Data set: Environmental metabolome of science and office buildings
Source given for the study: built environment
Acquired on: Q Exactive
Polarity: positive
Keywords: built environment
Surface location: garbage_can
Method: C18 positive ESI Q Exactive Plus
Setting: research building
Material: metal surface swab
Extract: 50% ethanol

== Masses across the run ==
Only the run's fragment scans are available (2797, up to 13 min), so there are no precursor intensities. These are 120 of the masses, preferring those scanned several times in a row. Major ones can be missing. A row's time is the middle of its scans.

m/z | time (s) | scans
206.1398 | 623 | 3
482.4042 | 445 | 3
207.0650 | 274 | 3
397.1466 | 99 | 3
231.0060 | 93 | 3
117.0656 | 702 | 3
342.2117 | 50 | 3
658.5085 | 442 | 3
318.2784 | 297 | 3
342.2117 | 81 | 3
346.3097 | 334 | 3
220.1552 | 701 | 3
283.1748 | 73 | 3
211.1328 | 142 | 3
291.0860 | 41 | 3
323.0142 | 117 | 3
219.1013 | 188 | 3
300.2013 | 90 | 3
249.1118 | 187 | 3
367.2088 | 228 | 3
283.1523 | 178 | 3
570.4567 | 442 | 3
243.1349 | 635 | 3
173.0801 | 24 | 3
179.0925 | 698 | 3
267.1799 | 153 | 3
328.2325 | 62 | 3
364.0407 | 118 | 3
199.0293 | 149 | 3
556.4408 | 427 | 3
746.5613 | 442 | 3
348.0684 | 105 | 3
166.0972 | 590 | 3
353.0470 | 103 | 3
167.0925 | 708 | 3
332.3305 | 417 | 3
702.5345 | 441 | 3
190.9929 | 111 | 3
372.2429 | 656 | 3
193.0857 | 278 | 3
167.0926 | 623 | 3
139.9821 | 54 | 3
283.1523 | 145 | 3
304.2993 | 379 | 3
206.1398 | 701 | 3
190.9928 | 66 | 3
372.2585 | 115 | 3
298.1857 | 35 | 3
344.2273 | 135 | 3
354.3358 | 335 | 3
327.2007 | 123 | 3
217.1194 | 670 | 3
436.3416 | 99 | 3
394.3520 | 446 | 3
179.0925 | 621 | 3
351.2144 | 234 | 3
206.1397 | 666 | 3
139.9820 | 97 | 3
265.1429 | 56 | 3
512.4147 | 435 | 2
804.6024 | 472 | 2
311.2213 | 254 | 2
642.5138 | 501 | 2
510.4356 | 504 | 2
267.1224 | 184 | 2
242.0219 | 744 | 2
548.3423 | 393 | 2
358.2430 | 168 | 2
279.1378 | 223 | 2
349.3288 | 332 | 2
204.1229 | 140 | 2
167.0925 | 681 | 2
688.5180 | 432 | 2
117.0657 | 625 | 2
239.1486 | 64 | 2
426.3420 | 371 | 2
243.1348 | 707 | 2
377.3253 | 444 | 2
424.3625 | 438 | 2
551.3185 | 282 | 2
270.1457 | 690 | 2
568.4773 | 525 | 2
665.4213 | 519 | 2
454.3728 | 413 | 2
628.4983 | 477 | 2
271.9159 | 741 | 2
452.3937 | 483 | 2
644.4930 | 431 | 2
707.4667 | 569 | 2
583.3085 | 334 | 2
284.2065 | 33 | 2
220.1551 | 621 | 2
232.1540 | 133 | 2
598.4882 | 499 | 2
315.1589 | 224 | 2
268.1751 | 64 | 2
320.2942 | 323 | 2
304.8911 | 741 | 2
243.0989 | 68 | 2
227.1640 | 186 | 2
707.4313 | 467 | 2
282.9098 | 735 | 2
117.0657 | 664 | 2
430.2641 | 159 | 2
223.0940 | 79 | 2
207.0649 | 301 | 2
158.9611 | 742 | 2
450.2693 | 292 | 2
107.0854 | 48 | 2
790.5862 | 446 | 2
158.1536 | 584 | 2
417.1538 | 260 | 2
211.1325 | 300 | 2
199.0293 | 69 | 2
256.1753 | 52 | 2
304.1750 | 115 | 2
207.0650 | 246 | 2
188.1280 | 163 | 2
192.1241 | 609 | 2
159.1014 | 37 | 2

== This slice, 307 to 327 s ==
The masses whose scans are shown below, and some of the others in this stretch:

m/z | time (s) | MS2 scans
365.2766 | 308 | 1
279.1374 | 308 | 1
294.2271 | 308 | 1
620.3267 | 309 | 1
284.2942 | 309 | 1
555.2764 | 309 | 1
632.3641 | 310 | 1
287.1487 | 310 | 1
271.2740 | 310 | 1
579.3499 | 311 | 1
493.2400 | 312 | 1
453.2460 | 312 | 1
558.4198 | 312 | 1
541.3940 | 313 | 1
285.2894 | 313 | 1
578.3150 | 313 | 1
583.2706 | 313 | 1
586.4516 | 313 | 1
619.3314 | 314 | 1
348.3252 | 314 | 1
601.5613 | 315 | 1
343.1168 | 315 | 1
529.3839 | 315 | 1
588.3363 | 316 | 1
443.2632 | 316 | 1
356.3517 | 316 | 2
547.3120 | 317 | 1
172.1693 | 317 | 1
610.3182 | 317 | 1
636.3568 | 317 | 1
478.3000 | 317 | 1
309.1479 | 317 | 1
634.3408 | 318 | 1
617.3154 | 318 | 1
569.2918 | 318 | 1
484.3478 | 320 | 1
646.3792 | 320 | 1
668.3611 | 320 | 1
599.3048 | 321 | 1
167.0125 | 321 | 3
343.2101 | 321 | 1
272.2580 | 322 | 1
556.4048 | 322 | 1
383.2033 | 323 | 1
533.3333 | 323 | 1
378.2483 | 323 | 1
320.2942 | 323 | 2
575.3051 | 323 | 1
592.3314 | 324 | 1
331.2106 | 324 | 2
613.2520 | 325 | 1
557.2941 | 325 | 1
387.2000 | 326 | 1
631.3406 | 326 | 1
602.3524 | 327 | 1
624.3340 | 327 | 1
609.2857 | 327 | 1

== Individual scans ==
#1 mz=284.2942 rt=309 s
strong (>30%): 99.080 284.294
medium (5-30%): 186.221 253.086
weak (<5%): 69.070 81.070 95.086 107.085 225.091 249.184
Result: C18H38NO+; most likely C18H38NO as [M]+. No structure assigned. (p = 0.75).
Ranked candidates for C18H38NO [M]+:
CCCCCCCCCC[N+](C)(C)CCCCC(C)=O (in silico): 21%
other: 79%
Fragment ions:
284.294 C18H38NO+ (precursor)
186.221 C12H28N+ (C6H10O lost)
107.085 C8H11+
99.080 C6H11O+
95.086 C7H11+
81.070 C6H9+
69.070 C5H9+

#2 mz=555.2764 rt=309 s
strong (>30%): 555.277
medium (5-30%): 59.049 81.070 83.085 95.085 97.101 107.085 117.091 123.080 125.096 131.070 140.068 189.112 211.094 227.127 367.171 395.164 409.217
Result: Mass differences fit C6H10O4 to 409.217. Fragments with one fitting formula: 131.070 C6H11O3+, 125.096 C8H13O+, 123.080 C8H11O+, 117.091 C6H13O2+, 107.085 C8H11+, 97.101 C7H13+, 95.085 C7H11+, 83.085 C6H11+, 81.070 C6H9+, 59.049 C3H7O+. Formula: undetermined. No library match.

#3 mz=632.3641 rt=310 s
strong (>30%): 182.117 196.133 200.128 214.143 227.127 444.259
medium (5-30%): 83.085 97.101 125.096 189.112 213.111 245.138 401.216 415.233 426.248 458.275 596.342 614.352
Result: Mass differences fit H2O to 614.352. Formula candidates: C31H54NO12+ 0.77. The first would be C31H53NO12 as [M+H]+. If C31H54NO12+: peaks explained: 614.352 C31H52NO11+, 596.342 C31H50NO10+, 458.275 C23H40NO8+, 444.259 C22H38NO8+, 426.248 C22H36NO7+, 415.233 C21H35O8+, 401.216 C20H33O8+, 245.138 C12H21O5+, 227.127 C12H19O4+, 214.143 C11H20NO3+, 213.111 C11H17O4+, 200.128 C10H18NO3+, 196.133 C11H18NO2+, 189.112 C9H17O4+, 182.117 C10H16NO2+, 125.096 C8H13O+, 97.101 C7H13+, 83.085 C6H11+. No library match.

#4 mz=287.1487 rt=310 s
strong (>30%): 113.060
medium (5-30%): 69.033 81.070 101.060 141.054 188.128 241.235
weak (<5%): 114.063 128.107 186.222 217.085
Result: Tentatively C=C(C)C(=O)OCCOCCOCCOC(=O)C(=C)C (C14H22O6, [M+H]+). (p = 0.62).
Ranked candidates for C14H22O6 [M+H]+:
C=C(C)C(=O)OCCOCCOCCOC(=O)C(=C)C: 62%
other: 38%
Fragment ions:
217.085 C13H13O3+
141.054 C7H9O3+
113.060 C6H9O2+
101.060 C5H9O2+
81.070 C6H9+
69.033 C4H5O+

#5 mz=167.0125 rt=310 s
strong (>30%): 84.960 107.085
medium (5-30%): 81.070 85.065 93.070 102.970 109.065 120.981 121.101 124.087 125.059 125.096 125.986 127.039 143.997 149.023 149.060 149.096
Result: Likely calcium adduct ion: CaC5H7N2O2+. (p = 0.54)

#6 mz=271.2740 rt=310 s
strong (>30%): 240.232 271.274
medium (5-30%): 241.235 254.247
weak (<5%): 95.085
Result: Tentatively N-[3-(methylamino)propyl]dodecanamide, CCCCCCCCCCCC(=O)NCCCNC or a related isomer (C16H34N2O, [M+H]+). (p = 0.64).
Fragment ions:
271.274 C16H35N2O+ (precursor)
254.247 C16H32NO+ (NH3 lost)
240.232 C15H30NO+ (CH5N lost)
95.085 C7H11+

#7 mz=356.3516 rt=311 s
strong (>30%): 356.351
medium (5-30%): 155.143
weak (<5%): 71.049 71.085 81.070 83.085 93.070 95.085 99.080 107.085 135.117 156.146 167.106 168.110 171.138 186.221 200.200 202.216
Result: Best ion formula, uncertain: C22H46NO2+. (p = 0.76).
Fragment ions:
356.351 C22H46NO2+ (precursor)
202.216 C12H28NO+
200.200 C12H26NO+
186.221 C12H28N+
171.138 C10H19O2+
155.143 C10H19O+
135.117 C10H15+
107.085 C8H11+
99.080 C6H11O+
95.085 C7H11+
93.070 C7H9+
83.085 C6H11+
81.070 C6H9+
71.085 C5H11+
71.049 C4H7O+

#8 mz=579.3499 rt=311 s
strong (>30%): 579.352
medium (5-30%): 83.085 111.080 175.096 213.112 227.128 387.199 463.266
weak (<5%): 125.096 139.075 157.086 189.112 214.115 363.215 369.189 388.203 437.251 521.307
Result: [M+K]+ of C27H56O10, probably PPG (9), CC(O)COC(C)COC(C)COC(C)COC(C)COC(C)COC(C)COC(C)COC(C)CO. This ion alone may not settle the call. (p = 0.72).
Fragment ions:
579.352 C27H56KO10+ (precursor)
521.307 C24H50KO9+ (C3H6O lost)
463.266 C21H44KO8+
227.128 C12H19O4+
213.112 C11H17O4+
189.112 C9H17O4+
175.096 C8H15O4+
157.086 C8H13O3+
139.075 C8H11O2+
125.096 C8H13O+
111.080 C7H11O+
83.085 C6H11+

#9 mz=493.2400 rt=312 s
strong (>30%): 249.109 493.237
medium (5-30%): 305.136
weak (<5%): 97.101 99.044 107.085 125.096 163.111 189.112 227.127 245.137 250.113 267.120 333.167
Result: Fragments with one fitting formula: 125.096 C8H13O+, 97.101 C7H13+. Formula candidates: C24H38NaO9+ 0.24. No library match.

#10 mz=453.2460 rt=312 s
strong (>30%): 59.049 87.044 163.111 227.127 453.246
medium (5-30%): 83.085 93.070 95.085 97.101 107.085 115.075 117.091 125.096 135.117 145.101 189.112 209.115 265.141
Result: Possibly a dimer of the ion at 227.127. Fragments with one fitting formula: 163.111 C11H15O+, 145.101 C11H13+, 135.117 C10H15+, 125.096 C8H13O+, 117.091 C6H13O2+, 115.075 C6H11O2+, 107.085 C8H11+, 97.101 C7H13+, 95.085 C7H11+, 93.070 C7H9+, 87.044 C4H7O2+, 83.085 C6H11+, 59.049 C3H7O+. Formula candidates: C22H38NaO8+ 0.11. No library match.

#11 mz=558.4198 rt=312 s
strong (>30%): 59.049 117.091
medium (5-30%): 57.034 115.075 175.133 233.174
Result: Elutes with scan 8, and together they fit one molecule, C27H56O10, as [M+K]+ there and [M+NH4]+ here. [M+NH4]+ of C27H56O10, probably PPG (9), CC(O)COC(C)COC(C)COC(C)COC(C)COC(C)COC(C)COC(C)COC(C)CO. (p = 0.88).
Ranked candidates for C27H56O10 [M+NH4]+:
PPG (9), CC(O)COC(C)COC(C)COC(C)COC(C)COC(C)COC(C)COC(C)COC(C)CO: 88%
other: 12%
Fragment ions:
233.174 C12H25O4+
175.133 C9H19O3+
117.091 C6H13O2+
115.075 C6H11O2+
59.049 C3H7O+
57.034 C3H5O+

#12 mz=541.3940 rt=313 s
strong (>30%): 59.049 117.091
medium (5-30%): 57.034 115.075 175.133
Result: Elutes with scan 8, and together they fit one molecule, C27H56O10, as [M+K]+ there and [M+H]+ here. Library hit: PPG (9); C27H56O10; [M+H]+; CC(O)COC(C)COC(C)COC(C)COC(C)COC(C)COC(C)COC(C)COC(C)CO.
Fragment ions:
175.133 C9H19O3+
117.091 C6H13O2+
115.075 C6H11O2+
59.049 C3H7O+
57.034 C3H5O+

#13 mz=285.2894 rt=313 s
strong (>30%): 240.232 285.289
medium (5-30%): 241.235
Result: Likely N-[3-(Dimethylamino)propyl]dodecanamide, CCCCCCCCCCCC(=O)NCCCN(C)C or a close isomer (C17H36N2O, [M+H]+). (p = 0.90).
Fragment ions:
285.289 C17H37N2O+ (precursor)
240.232 C15H30NO+ (C2H7N lost)

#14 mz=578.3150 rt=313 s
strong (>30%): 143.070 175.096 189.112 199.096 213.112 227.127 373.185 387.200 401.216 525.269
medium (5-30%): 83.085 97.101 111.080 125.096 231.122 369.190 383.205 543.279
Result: Best ion formula, uncertain: C27H48NO12+.
Fragment ions:
543.279 C27H43O11+ (H2O + NH3 lost)
525.269 C27H41O10+ (2 H2O + NH3 lost)
401.216 C20H33O8+
387.200 C19H31O8+
383.205 C20H31O7+
373.185 C18H29O8+
369.190 C19H29O7+
231.122 C11H19O5+
227.127 C12H19O4+
213.112 C11H17O4+
199.096 C10H15O4+
189.112 C9H17O4+
175.096 C8H15O4+
143.070 C7H11O3+
125.096 C8H13O+
111.080 C7H11O+
97.101 C7H13+
83.085 C6H11+

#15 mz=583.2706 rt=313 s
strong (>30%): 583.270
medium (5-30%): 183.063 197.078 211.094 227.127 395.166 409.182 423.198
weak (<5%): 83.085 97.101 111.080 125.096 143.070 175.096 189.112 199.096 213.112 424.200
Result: Best ion formula, uncertain: C27H44NaO12+. (p = 0.56).
Fragment ions:
583.270 C27H44NaO12+ (precursor)
423.198 C20H32NaO8+
409.182 C19H30NaO8+
395.166 C18H28NaO8+
227.127 C12H19O4+
213.112 C11H17O4+
211.094 C9H16NaO4+
199.096 C10H15O4+
197.078 C8H14NaO4+
189.112 C9H17O4+
183.063 C7H12NaO4+
175.096 C8H15O4+
143.070 C7H11O3+
125.096 C8H13O+
111.080 C7H11O+
97.101 C7H13+
83.085 C6H11+

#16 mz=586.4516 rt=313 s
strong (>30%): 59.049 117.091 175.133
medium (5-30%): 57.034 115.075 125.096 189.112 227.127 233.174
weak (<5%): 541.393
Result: C29H64NO10+; most likely C29H60O10 as [M+NH4]+. No structure assigned. (p = 0.86).
Ranked candidates for C29H60O10 [M+NH4]+:
CCOC(C)COC(C)COC(C)COC(C)COC(C)COC(C)COC(C)COC(C)COC(C)CO: 45%
CCOCC(C)OCC(C)OCC(C)OCC(C)OCC(C)OCC(C)OCC(C)OCC(C)OCC(C)O: 24%
other: 31%
Fragment ions:
541.393 C27H57O10+ (C2H7N lost)
233.174 C12H25O4+
227.127 C12H19O4+
189.112 C9H17O4+
175.133 C9H19O3+
125.096 C8H13O+
117.091 C6H13O2+
115.075 C6H11O2+
59.049 C3H7O+
57.034 C3H5O+

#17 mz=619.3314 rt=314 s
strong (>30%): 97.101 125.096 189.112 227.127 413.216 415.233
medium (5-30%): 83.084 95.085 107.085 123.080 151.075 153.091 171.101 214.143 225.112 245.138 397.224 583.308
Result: Best ion formula, uncertain: C30H51O13+.
Fragment ions:
415.233 C21H35O8+
413.216 C21H33O8+
245.138 C12H21O5+
227.127 C12H19O4+
225.112 C12H17O4+
189.112 C9H17O4+
171.101 C9H15O3+
153.091 C9H13O2+
151.075 C9H11O2+
125.096 C8H13O+
123.080 C8H11O+
107.085 C8H11+
97.101 C7H13+
95.085 C7H11+
83.084 C6H11+

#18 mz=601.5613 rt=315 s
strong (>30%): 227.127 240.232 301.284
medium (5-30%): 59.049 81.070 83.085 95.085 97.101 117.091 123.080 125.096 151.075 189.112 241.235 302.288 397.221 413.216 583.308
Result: Best ion formula, uncertain: C34H73N4O4+. This scan alone may not settle the call. (p = 0.77).
Fragment ions:
301.284 C17H37N2O2+
240.232 C15H30NO+
227.127 C12H19O4+
189.112 C9H17O4+
151.075 C9H11O2+
125.096 C8H13O+
123.080 C8H11O+
117.091 C6H13O2+
97.101 C7H13+
95.085 C7H11+
83.085 C6H11+
81.070 C6H9+
59.049 C3H7O+

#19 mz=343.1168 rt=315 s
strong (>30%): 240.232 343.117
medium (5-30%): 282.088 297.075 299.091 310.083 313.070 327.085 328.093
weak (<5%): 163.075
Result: C19H19O6+; most likely C19H18O6 as [M+H]+. No structure assigned.

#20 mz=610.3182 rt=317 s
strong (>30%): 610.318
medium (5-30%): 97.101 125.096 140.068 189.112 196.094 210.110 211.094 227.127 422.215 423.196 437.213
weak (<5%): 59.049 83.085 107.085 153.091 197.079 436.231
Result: Best ion formula, uncertain: C29H49NNaO11+. This ion alone may not settle the call. (p = 0.61).
Fragment ions:
610.318 C29H49NNaO11+ (precursor)
437.213 C21H34NaO8+
422.215 C20H33NNaO7+
227.127 C12H19O4+
211.094 C9H16NaO4+
210.110 C9H17NNaO3+
197.079 C8H14NaO4+
196.094 C8H15NNaO3+
189.112 C9H17O4+
153.091 C9H13O2+
140.068 C5H11NNaO2+
125.096 C8H13O+
107.085 C8H11+
97.101 C7H13+
83.085 C6H11+
59.049 C3H7O+

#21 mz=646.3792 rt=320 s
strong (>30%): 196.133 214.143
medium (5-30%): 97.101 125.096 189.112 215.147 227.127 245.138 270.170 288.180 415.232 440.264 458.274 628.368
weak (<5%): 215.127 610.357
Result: Ion formula C32H56NO12+; adduct and structure open. (p = 0.98).
Fragment ions:
628.368 C32H54NO11+ (H2O lost)
610.357 C32H52NO10+ (2 H2O lost)
458.274 C23H40NO8+
440.264 C23H38NO7+
415.232 C21H35O8+
288.180 C14H26NO5+
270.170 C14H24NO4+
245.138 C12H21O5+
227.127 C12H19O4+
215.127 C11H19O4+
214.143 C11H20NO3+
196.133 C11H18NO2+
189.112 C9H17O4+
125.096 C8H13O+
97.101 C7H13+

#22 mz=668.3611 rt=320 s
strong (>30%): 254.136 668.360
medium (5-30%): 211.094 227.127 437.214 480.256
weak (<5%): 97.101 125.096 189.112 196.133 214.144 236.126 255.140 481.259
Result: C32H55NNaO12+; most likely C32H55NO12 as [M+Na]+. No structure assigned. This ion alone may not settle the call. (p = 0.91).
Fragment ions:
668.360 C32H55NNaO12+ (precursor)
480.256 C23H39NNaO8+
437.214 C21H34NaO8+
254.136 C11H21NNaO4+
236.126 C11H19NNaO3+
227.127 C12H19O4+
214.144 C11H20NO3+
211.094 C9H16NaO4+
196.133 C11H18NO2+
189.112 C9H17O4+
125.096 C8H13O+
97.101 C7H13+

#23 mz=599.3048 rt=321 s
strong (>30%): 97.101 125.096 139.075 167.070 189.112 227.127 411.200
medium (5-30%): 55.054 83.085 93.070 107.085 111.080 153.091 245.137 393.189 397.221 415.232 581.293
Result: C30H47O12+; most likely C30H46O12 as [M+H]+. No structure assigned. (p = 0.76).
Fragment ions:
581.293 C30H45O11+ (H2O lost)
415.232 C21H35O8+
411.200 C21H31O8+
397.221 C21H33O7+
393.189 C21H29O7+
245.137 C12H21O5+
227.127 C12H19O4+
189.112 C9H17O4+
167.070 C9H11O3+
153.091 C9H13O2+
139.075 C8H11O2+
125.096 C8H13O+
111.080 C7H11O+
107.085 C8H11+
97.101 C7H13+
93.070 C7H9+
83.085 C6H11+
55.054 C4H7+

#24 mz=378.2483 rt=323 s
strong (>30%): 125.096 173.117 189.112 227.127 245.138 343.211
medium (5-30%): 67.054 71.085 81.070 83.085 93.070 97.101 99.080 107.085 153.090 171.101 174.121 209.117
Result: Best ion formula, uncertain: C18H36NO7+.
Fragment ions:
343.211 C18H31O6+ (H2O + NH3 lost)
245.138 C12H21O5+
189.112 C9H17O4+
173.117 C9H17O3+
171.101 C9H15O3+
153.090 C9H13O2+
125.096 C8H13O+
107.085 C8H11+
99.080 C6H11O+
97.101 C7H13+
93.070 C7H9+
83.085 C6H11+
81.070 C6H9+
71.085 C5H11+
67.054 C5H7+

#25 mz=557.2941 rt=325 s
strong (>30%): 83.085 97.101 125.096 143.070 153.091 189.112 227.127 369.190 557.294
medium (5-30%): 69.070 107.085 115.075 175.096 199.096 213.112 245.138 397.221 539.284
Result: Ion formula C28H45O11+; adduct and structure open. (p = 0.95).
Fragment ions:
557.294 C28H45O11+ (precursor)
539.284 C28H43O10+ (H2O lost)
397.221 C21H33O7+
369.190 C19H29O7+
245.138 C12H21O5+
227.127 C12H19O4+
213.112 C11H17O4+
199.096 C10H15O4+
189.112 C9H17O4+
175.096 C8H15O4+
153.091 C9H13O2+
143.070 C7H11O3+
125.096 C8H13O+
115.075 C6H11O2+
107.085 C8H11+
97.101 C7H13+
83.085 C6H11+
69.070 C5H9+

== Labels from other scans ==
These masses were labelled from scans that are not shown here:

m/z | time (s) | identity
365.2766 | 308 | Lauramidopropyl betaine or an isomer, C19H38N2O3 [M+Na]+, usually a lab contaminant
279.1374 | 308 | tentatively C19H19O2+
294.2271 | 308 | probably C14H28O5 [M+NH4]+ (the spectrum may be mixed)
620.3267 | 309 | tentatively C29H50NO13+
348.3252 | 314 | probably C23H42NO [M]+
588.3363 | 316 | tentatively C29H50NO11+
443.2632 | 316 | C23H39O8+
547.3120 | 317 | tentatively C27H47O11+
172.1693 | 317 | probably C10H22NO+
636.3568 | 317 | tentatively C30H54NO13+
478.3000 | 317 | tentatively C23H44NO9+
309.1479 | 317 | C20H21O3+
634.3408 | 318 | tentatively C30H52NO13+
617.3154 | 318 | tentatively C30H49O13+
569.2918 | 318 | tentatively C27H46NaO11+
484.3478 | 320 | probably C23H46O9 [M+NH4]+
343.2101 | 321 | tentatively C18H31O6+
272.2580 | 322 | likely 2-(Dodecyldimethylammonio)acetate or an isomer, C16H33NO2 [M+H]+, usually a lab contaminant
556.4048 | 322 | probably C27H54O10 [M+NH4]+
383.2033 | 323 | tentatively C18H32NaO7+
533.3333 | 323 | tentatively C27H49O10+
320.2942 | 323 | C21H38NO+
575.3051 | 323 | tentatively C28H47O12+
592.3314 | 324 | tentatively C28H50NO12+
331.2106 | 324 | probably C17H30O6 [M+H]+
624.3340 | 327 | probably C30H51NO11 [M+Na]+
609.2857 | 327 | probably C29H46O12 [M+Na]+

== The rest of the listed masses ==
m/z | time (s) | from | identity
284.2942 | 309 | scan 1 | probably C18H38NO [M]+
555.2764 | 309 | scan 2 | unknown
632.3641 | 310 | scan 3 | unknown
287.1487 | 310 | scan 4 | tentatively C=C(C)C(=O)OCCOCCOCCOC(=O)C(=C)C, C14H22O6 [M+H]+, usually a lab contaminant
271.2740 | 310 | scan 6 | tentatively N-[3-(methylamino)propyl]dodecanamide or an isomer, C16H34N2O [M+H]+, usually a lab contaminant
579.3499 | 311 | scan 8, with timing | probably [M+K]+ of the molecule that gives 541.3940 (putatively PPG (9)), usually a lab contaminant
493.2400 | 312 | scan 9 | unknown
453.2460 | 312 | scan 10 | unknown
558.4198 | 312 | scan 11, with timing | probably [M+NH4]+ of the molecule that gives 541.3940 (putatively PPG (9)), usually a lab contaminant
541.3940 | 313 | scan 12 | putatively PPG (9), C27H56O10 [M+H]+, usually a lab contaminant
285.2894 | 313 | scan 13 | likely N-[3-(Dimethylamino)propyl]dodecanamide or an isomer, C17H36N2O [M+H]+, usually a lab contaminant
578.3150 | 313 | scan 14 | tentatively C27H48NO12+
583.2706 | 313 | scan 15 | tentatively C27H44NaO12+
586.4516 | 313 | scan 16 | probably C29H60O10 [M+NH4]+
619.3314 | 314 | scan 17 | tentatively C30H51O13+
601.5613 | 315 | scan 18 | tentatively C34H73N4O4+
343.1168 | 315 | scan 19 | probably C19H18O6 [M+H]+
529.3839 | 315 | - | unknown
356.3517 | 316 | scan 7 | tentatively C22H46NO2+
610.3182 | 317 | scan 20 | tentatively C29H49NNaO11+
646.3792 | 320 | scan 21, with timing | probably [M+H]+ of the molecule that gives 668.3611 (C32H55NO12)
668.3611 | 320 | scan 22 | probably C32H55NO12 [M+Na]+
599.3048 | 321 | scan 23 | probably C30H46O12 [M+H]+
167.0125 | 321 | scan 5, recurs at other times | probably a calcium adduct ion (perhaps background, or a peak's tail)
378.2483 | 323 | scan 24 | tentatively C18H36NO7+
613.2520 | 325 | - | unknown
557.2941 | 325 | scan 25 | C28H45O11+
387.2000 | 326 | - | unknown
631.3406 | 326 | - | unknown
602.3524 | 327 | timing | probably [M+H]+ of the molecule that gives 624.3340 (C30H51NO11)

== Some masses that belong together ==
- At 313 s, 3 masses probably come from one molecule, putatively PPG (9) (C27H56O10), usually a lab contaminant: 541.3940 [M+H]+, 558.4198 [M+NH4]+ and 579.3499 [M+K]+.
- At 320 s, 2 masses probably come from one molecule, C32H55NO12: 668.3611 [M+Na]+ and 646.3792 [M+H]+.
- At 327 s, 2 masses probably come from one molecule, C30H51NO11: 624.3340 [M+Na]+ and 602.3524 [M+H]+.